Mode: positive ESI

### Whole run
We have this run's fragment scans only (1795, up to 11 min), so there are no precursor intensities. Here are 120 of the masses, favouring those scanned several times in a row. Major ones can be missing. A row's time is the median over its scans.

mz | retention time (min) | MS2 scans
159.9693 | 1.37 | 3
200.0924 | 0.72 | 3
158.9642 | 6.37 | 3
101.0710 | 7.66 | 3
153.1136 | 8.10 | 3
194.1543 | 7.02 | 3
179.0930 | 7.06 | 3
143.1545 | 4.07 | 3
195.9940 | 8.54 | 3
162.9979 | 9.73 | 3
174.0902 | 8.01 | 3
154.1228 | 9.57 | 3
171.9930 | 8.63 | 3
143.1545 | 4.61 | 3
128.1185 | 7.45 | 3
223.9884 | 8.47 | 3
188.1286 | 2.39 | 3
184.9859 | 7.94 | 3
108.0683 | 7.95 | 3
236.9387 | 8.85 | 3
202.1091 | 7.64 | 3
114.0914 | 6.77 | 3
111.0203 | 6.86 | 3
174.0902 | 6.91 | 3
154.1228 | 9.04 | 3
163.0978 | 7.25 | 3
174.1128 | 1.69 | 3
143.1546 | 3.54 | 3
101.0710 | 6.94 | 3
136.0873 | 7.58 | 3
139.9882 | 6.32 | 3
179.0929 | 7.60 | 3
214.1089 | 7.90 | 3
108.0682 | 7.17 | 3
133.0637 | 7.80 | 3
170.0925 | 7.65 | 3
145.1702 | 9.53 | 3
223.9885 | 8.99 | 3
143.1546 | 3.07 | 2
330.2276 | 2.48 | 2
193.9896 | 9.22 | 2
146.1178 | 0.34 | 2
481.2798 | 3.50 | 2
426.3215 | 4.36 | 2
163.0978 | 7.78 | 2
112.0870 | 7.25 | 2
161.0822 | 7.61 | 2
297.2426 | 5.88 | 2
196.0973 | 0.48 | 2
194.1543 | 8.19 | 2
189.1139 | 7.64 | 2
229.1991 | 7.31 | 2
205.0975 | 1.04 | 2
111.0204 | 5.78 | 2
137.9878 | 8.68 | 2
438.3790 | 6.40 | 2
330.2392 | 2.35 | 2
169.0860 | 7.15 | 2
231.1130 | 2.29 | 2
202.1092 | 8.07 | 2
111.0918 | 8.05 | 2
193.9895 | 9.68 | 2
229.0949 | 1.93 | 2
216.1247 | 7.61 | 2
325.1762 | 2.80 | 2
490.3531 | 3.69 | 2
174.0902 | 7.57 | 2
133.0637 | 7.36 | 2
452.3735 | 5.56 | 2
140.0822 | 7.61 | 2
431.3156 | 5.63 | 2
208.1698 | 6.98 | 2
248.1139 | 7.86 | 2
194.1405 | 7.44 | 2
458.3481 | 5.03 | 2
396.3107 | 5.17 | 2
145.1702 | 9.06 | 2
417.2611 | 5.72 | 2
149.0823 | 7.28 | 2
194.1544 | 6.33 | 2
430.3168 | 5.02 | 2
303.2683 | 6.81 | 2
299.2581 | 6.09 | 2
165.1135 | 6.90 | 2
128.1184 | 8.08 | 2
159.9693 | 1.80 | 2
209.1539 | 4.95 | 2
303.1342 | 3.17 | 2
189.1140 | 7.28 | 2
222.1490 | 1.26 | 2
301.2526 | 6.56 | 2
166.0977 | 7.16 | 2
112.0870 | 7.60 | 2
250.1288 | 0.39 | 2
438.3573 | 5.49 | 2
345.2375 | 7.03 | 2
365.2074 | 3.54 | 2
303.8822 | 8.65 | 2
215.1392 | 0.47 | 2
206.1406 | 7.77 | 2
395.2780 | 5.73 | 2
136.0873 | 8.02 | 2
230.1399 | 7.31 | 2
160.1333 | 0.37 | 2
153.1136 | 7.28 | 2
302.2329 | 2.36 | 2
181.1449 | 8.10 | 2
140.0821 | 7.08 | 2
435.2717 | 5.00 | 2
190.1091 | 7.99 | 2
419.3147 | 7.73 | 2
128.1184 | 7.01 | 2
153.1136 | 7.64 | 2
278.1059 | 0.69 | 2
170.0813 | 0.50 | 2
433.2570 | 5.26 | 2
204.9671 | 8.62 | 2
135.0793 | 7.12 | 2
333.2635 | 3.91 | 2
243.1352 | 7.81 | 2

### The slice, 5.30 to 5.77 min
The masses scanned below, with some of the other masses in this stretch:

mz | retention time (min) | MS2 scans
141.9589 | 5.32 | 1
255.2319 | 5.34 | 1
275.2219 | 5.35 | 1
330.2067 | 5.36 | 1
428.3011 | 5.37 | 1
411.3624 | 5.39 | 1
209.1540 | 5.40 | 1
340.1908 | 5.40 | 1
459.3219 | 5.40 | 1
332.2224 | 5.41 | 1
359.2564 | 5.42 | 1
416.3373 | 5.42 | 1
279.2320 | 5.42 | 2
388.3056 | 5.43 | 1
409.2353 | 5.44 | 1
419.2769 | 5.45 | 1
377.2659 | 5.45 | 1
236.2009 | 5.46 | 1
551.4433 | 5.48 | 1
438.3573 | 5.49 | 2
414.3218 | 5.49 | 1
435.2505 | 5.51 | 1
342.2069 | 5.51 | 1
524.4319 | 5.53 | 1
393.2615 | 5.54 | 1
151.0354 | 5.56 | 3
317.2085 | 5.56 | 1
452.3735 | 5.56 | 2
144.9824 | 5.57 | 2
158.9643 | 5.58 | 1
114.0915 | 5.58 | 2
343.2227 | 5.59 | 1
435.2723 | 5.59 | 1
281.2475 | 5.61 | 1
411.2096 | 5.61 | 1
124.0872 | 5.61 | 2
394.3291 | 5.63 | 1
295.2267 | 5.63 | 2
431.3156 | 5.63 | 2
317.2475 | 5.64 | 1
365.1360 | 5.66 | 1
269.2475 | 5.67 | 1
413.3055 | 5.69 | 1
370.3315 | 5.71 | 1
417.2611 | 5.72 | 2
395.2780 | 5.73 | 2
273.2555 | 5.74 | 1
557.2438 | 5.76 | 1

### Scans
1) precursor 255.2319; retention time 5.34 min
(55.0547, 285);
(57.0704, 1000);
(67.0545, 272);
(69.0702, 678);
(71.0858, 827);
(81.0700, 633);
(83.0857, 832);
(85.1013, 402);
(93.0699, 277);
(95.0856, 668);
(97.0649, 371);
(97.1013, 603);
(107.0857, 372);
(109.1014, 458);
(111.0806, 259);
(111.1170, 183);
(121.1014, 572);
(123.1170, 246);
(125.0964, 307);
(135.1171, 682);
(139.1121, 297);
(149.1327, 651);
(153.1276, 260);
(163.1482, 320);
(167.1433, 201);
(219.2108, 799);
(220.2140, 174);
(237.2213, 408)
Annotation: Ion formula C16H31O2+; adduct and structure open. Confidence 1.00. Likely class: Fatty Acyls.
Peak assignments: 55.0547: C4H7+ | 57.0704: C4H9+ | 67.0545: C5H7+ | 69.0702: C5H9+ | 71.0858: C5H11+ | 81.0700: C6H9+ | 83.0857: C6H11+ | 85.1013: C6H13+ | 93.0699: C7H9+ | 95.0856: C7H11+ | 97.0649: C6H9O+ | 97.1013: C7H13+ | 107.0857: C8H11+ | 109.1014: C8H13+ | 111.0806: C7H11O+ | 111.1170: C8H15+ | 121.1014: C9H13+ | 123.1170: C9H15+ | 125.0964: C8H13O+ | 135.1171: C10H15+ | 139.1121: C9H15O+ | 153.1276: C10H17O+ | 167.1433: C11H19O+ (C5H12O lost) | 219.2108: C16H27+ (2 H2O lost) | 237.2213: C16H29O+ (H2O lost)

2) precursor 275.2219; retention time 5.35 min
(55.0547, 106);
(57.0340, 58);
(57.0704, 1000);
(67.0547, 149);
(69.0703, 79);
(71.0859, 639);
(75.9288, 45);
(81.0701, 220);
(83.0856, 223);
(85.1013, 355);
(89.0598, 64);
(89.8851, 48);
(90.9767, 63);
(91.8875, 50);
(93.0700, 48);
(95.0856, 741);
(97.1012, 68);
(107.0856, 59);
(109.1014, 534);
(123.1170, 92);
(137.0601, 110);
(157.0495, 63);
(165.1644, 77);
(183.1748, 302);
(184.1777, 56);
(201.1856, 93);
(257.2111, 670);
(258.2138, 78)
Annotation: [M+H]+ of MG 12:0, C15H30O4. Confidence 0.93.
Peak assignments: 55.0547: C4H7+ | 57.0340: C3H5O+ | 57.0704: C4H9+ | 67.0547: C5H7+ | 69.0703: C5H9+ | 71.0859: C5H11+ | 81.0701: C6H9+ | 83.0856: C6H11+ | 85.1013: C6H13+ | 93.0700: C7H9+ | 95.0856: C7H11+ | 97.1012: C7H13+ | 107.0856: C8H11+ | 109.1014: C8H13+ | 123.1170: C9H15+ | 165.1644: C12H21+ | 183.1748: C12H23O+ (C3H8O3 lost) | 201.1856: C12H25O2+ (C3H6O2 lost) | 257.2111: C15H29O3+ (H2O lost)

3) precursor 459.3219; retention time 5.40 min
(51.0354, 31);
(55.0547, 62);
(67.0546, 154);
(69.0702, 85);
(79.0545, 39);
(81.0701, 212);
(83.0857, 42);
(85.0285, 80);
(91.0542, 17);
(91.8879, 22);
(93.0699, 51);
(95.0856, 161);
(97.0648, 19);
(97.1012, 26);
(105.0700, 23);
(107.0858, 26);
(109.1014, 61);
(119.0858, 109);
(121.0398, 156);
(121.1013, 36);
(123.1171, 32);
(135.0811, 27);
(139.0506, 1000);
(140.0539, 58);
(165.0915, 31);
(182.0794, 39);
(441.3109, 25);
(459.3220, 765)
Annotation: Ion formula probably C27H43N2O4+. Confidence 0.58.
Peak assignments: 55.0547: C4H7+ | 67.0546: C5H7+ | 69.0702: C5H9+ | 81.0701: C6H9+ | 83.0857: C6H11+ | 85.0285: C4H5O2+ | 93.0699: C7H9+ | 95.0856: C7H11+ | 109.1014: C8H13+ | 119.0858: C9H11+ | 121.0398: C6H5N2O+ | 139.0506: C6H7N2O2+ | 459.3220: C27H43N2O4+ precursor

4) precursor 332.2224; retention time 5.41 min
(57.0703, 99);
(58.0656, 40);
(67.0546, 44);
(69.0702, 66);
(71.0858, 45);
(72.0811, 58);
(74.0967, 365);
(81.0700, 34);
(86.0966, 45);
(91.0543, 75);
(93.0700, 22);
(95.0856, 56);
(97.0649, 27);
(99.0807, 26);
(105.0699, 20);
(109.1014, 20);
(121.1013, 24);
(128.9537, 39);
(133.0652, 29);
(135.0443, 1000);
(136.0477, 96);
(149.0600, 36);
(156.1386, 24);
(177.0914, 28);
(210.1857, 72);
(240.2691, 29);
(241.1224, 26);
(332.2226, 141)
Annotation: Ion formula C20H30NO3+; adduct and structure open. Confidence 1.00. Likely class: Benzodioxoles.
Peak assignments: 57.0703: C4H9+ | 67.0546: C5H7+ | 69.0702: C5H9+ | 71.0858: C5H11+ | 72.0811: C4H10N+ | 74.0967: C4H12N+ | 86.0966: C5H12N+ | 91.0543: C7H7+ | 95.0856: C7H11+ | 135.0443: C8H7O2+ | 210.1857: C13H24NO+ | 332.2226: C20H30NO3+ precursor

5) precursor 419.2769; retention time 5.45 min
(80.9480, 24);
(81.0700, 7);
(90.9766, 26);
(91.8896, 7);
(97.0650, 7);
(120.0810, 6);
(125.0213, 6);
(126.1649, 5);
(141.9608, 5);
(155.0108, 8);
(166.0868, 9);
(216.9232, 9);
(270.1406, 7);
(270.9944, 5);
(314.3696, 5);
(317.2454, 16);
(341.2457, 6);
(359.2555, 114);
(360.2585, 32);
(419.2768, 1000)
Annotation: Likely formula C23H40O5 ([M+Na]+, ion C23H40NaO5+). Confidence 0.93.
Structure candidates for C23H40O5 [M+Na]+, most likely first: CCCCCC=CCC=CCCCCCCCC(=O)C(O)C(O)COC(C)=O, p=4% | C=CCCCCCCCC(OC(C)=O)C1CC(OC(C)=O)C(CCCCC)O1, p=3% | CC(=O)OCC(O)CC(=O)CCCCCCCC=CCC=CCCCCCO (in silico), p=3% | not listed, p=90%
Peak assignments: 81.0700: C6H9+ | 97.0650: C6H9O+ | 125.0213: C4H6NaO3+ | 317.2454: C19H34NaO2+ | 341.2457: C21H34NaO2+ (C2H6O3 lost) | 359.2555: C21H36NaO3+ (C2H4O2 lost) | 419.2768: C23H40NaO5+ precursor

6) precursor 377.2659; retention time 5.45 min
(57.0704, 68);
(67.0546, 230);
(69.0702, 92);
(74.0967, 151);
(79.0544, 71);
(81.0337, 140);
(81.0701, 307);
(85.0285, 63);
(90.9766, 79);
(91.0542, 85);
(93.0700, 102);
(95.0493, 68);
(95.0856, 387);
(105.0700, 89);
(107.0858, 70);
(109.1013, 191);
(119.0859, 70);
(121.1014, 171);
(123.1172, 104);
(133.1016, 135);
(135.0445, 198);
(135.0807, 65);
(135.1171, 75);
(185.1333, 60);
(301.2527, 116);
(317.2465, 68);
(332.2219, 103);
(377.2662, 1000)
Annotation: A weak lead: MG 18:2, C21H38O4, [M+Na]+. Confidence 0.60.
Peak assignments: 57.0704: C4H9+ | 67.0546: C5H7+ | 69.0702: C5H9+ | 79.0544: C6H7+ | 81.0337: C5H5O+ | 81.0701: C6H9+ | 85.0285: C4H5O2+ | 91.0542: C7H7+ | 93.0700: C7H9+ | 95.0493: C6H7O+ | 95.0856: C7H11+ | 105.0700: C8H9+ | 107.0858: C8H11+ | 109.1013: C8H13+ | 119.0859: C9H11+ | 121.1014: C9H13+ | 123.1172: C9H15+ | 133.1016: C10H13+ | 135.0445: C8H7O2+ | 135.0807: C9H11O+ | 135.1171: C10H15+ | 185.1333: C14H17+ | 301.2527: C21H33O+ | 317.2465: C19H34NaO2+ (C2H4O2 lost) | 377.2662: C21H38NaO4+ precursor

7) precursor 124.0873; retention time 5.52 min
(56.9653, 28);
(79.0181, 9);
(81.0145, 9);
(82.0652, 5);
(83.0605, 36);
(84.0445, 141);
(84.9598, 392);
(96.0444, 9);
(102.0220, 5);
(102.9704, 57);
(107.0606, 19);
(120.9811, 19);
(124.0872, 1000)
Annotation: Ion formula probably C6H10N3+. This spectrum alone may not be enough to confirm it.

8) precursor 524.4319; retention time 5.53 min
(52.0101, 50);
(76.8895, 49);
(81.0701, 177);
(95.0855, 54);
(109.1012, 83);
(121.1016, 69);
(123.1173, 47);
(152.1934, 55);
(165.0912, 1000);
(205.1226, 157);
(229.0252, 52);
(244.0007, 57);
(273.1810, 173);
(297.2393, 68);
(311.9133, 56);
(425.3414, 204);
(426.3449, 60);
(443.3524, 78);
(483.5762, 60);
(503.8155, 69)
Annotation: Ion formula probably C31H58NO5+. This scan alone may not settle the call. Confidence 0.67.
Peak assignments: 81.0701: C6H9+ | 95.0855: C7H11+ | 109.1012: C8H13+ | 121.1016: C9H13+ | 123.1173: C9H15+ | 165.0912: C10H13O2+ | 205.1226: C13H17O2+ | 425.3414: C29H45O2+ | 443.3524: C29H47O3+

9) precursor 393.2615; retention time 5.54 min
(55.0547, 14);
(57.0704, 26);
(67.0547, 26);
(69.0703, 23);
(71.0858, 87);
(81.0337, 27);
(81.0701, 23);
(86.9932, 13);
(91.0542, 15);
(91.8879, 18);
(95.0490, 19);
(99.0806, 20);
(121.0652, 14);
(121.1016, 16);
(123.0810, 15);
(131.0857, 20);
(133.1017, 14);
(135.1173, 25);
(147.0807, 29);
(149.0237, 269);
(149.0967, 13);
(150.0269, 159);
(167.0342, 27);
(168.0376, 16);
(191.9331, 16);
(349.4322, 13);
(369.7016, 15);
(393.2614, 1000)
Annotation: Ion formula C21H38NaO5+; adduct and structure open. This ion alone may not settle the call.

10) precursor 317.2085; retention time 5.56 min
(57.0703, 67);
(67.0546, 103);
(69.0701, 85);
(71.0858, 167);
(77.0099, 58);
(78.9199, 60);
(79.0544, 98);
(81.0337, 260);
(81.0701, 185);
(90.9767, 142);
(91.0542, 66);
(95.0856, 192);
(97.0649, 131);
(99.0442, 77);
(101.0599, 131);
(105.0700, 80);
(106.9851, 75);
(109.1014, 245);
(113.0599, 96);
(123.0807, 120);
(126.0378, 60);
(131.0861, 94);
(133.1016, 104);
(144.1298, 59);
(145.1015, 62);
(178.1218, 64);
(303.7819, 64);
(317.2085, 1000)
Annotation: Likely formula C18H30O3 ([M+Na]+, ion C18H30NaO3+). This scan alone may not settle the call. Confidence 0.82.
Peak assignments: 57.0703: C4H9+ | 67.0546: C5H7+ | 69.0701: C5H9+ | 71.0858: C5H11+ | 79.0544: C6H7+ | 81.0337: C5H5O+ | 81.0701: C6H9+ | 91.0542: C7H7+ | 95.0856: C7H11+ | 97.0649: C6H9O+ | 99.0442: C5H7O2+ | 101.0599: C5H9O2+ | 105.0700: C8H9+ | 109.1014: C8H13+ | 113.0599: C6H9O2+ | 123.0807: C8H11O+ | 131.0861: C10H11+ | 133.1016: C10H13+ | 145.1015: C11H13+ | 317.2085: C18H30NaO3+ precursor

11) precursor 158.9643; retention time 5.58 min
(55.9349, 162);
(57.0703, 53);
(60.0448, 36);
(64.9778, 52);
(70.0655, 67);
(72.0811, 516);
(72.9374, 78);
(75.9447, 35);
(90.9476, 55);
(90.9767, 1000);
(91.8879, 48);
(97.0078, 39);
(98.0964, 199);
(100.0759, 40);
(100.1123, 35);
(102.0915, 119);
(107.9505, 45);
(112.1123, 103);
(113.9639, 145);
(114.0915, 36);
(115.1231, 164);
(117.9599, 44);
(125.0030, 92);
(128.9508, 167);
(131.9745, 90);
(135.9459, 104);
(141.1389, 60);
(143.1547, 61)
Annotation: Reads as salt cluster ion. This scan alone may not settle the call. Confidence 0.78.

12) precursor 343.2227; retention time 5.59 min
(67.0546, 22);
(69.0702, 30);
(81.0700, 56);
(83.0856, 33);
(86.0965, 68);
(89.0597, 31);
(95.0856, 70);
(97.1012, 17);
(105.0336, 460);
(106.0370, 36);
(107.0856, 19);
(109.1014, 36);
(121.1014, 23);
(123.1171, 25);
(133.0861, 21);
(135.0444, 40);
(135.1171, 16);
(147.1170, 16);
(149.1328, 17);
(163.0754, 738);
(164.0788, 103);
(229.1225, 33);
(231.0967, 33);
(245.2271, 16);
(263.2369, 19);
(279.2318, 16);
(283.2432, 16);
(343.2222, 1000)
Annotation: Low-mass fragments fit 95.0856 C7H11+, 86.0965 C5H12N+, 81.0700 C6H9+. Candidate ion formulas, none certain: C17H31N2O5+ 0.44. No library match.

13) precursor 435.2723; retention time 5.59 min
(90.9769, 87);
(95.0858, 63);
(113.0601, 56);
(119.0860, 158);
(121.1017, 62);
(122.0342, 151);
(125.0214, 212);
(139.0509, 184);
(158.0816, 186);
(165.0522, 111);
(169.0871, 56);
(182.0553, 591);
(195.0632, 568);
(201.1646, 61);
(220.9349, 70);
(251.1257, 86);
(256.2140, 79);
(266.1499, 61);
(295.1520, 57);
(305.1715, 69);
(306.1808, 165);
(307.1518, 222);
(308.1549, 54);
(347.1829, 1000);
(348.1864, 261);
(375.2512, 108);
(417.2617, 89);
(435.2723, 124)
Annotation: Likely formula C23H40O6 ([M+Na]+, ion C23H40NaO6+). This scan alone may not settle the call. Confidence 0.86.
Peak assignments: 95.0858: C7H11+ | 113.0601: C6H9O2+ | 119.0860: C9H11+ | 121.1017: C9H13+ | 125.0214: C4H6NaO3+ | 165.0522: C7H10NaO3+ | 169.0871: C9H13O3+ | 195.0632: C8H12NaO4+ | 201.1646: C15H21+ | 251.1257: C12H20NaO4+ | 295.1520: C14H24NaO5+ | 307.1518: C15H24NaO5+ | 347.1829: C18H28NaO5+ (C5H12O lost) | 375.2512: C21H36NaO4+ (C2H4O2 lost) | 417.2617: C23H38NaO5+ (H2O lost) | 435.2723: C23H40NaO6+ precursor

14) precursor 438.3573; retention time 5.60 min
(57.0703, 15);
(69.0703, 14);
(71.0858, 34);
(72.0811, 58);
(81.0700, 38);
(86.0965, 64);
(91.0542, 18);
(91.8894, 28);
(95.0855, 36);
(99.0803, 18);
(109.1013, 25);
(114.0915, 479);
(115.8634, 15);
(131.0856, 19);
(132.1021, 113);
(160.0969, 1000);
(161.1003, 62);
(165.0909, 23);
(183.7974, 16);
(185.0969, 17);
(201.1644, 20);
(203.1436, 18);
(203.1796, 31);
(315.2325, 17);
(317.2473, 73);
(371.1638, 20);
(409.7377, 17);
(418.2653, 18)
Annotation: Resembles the [M+H]+ spectrum of FA 19:1 amide of leucine (m/z 410.3629); the precursor differs by +CO. Formula C26H47NO4, [M+H]+. The scaffold is a hypothesis.
Peak assignments: 57.0703: C4H9+ | 69.0703: C5H9+ | 71.0858: C5H11+ | 81.0700: C6H9+ | 86.0965: C5H12N+ | 95.0855: C7H11+ | 99.0803: C6H11O+ | 109.1013: C8H13+ | 114.0915: C6H12NO+ | 132.1021: C6H14NO2+ | 160.0969: C7H14NO3+

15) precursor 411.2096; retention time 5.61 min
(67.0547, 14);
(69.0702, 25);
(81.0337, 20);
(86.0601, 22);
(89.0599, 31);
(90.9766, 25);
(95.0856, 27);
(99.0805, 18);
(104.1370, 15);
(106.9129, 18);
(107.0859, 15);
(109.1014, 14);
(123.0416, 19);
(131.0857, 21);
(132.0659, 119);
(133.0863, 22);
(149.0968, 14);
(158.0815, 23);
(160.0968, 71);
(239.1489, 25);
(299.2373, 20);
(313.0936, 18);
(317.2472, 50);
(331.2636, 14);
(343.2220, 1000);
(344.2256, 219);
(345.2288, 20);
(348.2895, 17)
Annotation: Low-mass fragments fit 160.0968 C7H14NO3+, 132.0659 C5H10NO3+. No confident formula. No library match.

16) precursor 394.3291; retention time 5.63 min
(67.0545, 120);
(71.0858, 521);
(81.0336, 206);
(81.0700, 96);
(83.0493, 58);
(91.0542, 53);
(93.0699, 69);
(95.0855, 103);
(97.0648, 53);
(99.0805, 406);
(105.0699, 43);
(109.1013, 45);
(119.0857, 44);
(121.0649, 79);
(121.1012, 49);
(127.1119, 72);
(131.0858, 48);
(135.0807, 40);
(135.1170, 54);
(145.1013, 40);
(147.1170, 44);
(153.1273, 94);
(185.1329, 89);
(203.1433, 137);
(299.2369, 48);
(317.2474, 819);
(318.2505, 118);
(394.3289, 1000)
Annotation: Ion formula probably C22H45NNaO3+. This ion alone may not settle the call. Confidence 0.76.
Peak assignments: 67.0545: C5H7+ | 71.0858: C5H11+ | 81.0336: C5H5O+ | 81.0700: C6H9+ | 83.0493: C5H7O+ | 91.0542: C7H7+ | 93.0699: C7H9+ | 95.0855: C7H11+ | 97.0648: C6H9O+ | 99.0805: C6H11O+ | 105.0699: C8H9+ | 109.1013: C8H13+ | 119.0857: C9H11+ | 121.0649: C8H9O+ | 121.1012: C9H13+ | 127.1119: C8H15O+ | 131.0858: C10H11+ | 135.0807: C9H11O+ | 135.1170: C10H15+ | 145.1013: C11H13+ | 147.1170: C11H15+ | 153.1273: C10H17O+ | 394.3289: C22H45NNaO3+ precursor

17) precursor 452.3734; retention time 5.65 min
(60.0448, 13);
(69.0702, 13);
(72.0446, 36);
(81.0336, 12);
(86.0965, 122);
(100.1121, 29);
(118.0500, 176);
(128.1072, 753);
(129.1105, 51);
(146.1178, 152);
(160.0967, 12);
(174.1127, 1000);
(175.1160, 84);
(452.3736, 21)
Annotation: Ion formula probably C27H50NO4+. This scan alone may not settle the call. Confidence 0.85.
Peak assignments: 174.1127: C8H16NO3+ | 452.3736: C27H50NO4+ precursor

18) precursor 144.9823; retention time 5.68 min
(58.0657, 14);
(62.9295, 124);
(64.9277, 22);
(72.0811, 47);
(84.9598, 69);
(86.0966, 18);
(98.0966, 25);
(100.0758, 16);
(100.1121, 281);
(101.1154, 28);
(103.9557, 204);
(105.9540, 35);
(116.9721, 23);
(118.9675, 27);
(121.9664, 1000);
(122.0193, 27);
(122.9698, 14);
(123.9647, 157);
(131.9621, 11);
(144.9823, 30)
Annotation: Reads as inorganic or metal-containing ion. Confidence 0.80.

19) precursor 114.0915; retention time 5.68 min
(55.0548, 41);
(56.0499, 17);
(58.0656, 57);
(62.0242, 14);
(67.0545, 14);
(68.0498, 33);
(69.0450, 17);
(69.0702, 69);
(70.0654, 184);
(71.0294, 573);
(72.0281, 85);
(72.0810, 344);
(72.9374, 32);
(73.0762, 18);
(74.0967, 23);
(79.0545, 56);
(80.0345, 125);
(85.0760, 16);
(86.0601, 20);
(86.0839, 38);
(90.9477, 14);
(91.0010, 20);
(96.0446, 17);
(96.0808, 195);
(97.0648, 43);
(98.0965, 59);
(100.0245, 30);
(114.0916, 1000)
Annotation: Likely formula C6H11NO ([M+H]+, ion C6H12NO+).

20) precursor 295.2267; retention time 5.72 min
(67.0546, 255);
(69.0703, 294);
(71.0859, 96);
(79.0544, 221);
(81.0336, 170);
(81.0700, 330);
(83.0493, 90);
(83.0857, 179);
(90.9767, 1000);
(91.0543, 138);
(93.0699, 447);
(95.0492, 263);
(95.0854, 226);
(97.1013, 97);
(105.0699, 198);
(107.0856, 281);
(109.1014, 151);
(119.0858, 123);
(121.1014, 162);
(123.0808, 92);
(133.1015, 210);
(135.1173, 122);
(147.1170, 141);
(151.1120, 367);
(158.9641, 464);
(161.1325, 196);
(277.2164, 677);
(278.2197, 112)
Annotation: Appears at about the same time as scan 10, and the two masses fit one molecule, C18H30O3, as [M+Na]+ there and [M+H]+ here. That would make the ion C18H31O3+.
Peak assignments: 67.0546: C5H7+ | 69.0703: C5H9+ | 71.0859: C5H11+ | 79.0544: C6H7+ | 81.0336: C5H5O+ | 81.0700: C6H9+ | 83.0493: C5H7O+ | 83.0857: C6H11+ | 91.0543: C7H7+ | 93.0699: C7H9+ | 95.0492: C6H7O+ | 95.0854: C7H11+ | 97.1013: C7H13+ | 105.0699: C8H9+ | 107.0856: C8H11+ | 109.1014: C8H13+ | 119.0858: C9H11+ | 121.1014: C9H13+ | 123.0808: C8H11O+ | 133.1015: C10H13+ | 135.1173: C10H15+ | 147.1170: C11H15+ | 151.1120: C10H15O+ | 161.1325: C12H17+ | 277.2164: C18H29O2+ (H2O lost)

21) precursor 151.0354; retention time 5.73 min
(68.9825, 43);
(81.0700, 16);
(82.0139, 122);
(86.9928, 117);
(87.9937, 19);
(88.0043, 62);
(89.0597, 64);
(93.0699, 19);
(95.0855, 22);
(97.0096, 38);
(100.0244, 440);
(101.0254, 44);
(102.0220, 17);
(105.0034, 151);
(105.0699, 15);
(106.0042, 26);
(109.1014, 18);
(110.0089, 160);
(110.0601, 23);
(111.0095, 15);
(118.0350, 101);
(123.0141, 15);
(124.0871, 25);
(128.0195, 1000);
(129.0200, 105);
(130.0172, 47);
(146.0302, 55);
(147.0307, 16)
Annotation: Probably not a sample metabolite as such: magnesium adduct ion, MgC5H7N2O2+. Confidence 0.79.

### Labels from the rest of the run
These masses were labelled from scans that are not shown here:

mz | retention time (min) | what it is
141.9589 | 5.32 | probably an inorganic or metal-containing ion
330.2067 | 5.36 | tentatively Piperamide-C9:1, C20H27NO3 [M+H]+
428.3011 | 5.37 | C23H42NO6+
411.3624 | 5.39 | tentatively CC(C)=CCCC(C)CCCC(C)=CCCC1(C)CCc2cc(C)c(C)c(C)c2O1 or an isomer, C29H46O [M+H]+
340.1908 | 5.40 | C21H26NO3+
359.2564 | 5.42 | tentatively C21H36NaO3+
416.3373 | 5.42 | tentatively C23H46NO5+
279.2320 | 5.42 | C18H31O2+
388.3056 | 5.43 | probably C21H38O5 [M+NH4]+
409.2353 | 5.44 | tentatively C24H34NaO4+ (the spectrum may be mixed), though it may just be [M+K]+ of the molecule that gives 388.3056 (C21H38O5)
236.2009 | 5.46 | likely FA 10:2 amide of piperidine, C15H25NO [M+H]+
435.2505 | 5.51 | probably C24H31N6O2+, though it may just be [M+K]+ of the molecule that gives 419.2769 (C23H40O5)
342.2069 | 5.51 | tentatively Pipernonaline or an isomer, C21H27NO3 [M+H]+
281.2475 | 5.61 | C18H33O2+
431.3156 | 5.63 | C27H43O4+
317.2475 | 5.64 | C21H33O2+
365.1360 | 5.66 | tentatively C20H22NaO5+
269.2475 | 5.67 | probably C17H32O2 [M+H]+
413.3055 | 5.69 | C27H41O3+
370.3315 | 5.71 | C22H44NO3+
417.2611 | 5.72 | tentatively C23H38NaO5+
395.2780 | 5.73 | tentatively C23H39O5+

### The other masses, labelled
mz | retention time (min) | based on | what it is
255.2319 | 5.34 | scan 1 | C16H31O2+
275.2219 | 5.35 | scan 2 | MG 12:0, C15H30O4 [M+H]+
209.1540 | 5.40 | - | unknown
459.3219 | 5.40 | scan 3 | tentatively C27H43N2O4+
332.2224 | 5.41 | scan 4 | C20H30NO3+
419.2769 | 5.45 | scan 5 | probably C23H40O5 [M+Na]+
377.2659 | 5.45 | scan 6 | tentatively MG 18:2, C21H38O4 [M+Na]+
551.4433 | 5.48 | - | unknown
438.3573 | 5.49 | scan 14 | probably C26H47NO4 [M+H]+
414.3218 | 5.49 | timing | probably [M+NH4]+ of the molecule that gives 419.2769 (C23H40O5)
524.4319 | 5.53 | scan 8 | tentatively C31H58NO5+
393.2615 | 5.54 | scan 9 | probably C21H38NaO5+
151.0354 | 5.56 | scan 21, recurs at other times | probably a magnesium adduct ion (perhaps background, or a peak's tail)
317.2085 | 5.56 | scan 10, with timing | probably [M+Na]+ of the molecule that gives 295.2267 (C18H30O3)
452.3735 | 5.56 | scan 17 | tentatively C27H50NO4+
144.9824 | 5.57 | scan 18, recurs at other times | probably an inorganic or metal-containing ion (perhaps background, or a peak's tail)
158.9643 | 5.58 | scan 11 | probably a salt cluster ion
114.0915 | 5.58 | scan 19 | probably C6H11NO [M+H]+
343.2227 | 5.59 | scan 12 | unknown
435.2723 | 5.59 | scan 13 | probably C23H40O6 [M+Na]+
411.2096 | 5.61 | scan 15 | unknown
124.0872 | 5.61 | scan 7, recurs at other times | tentatively C6H10N3+ (perhaps background, or a peak's tail)
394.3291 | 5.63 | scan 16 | tentatively C22H45NNaO3+
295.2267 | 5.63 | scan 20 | probably C18H30O3 [M+H]+
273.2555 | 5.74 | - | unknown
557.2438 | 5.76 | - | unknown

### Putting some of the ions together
- At 5.45 min, 2 masses probably come from one molecule, C23H40O5: 419.2769 [M+Na]+ and 414.3218 [M+NH4]+.
- At 5.63 min, 2 masses probably come from one molecule, C18H30O3: 295.2267 [M+H]+ and 317.2085 [M+Na]+.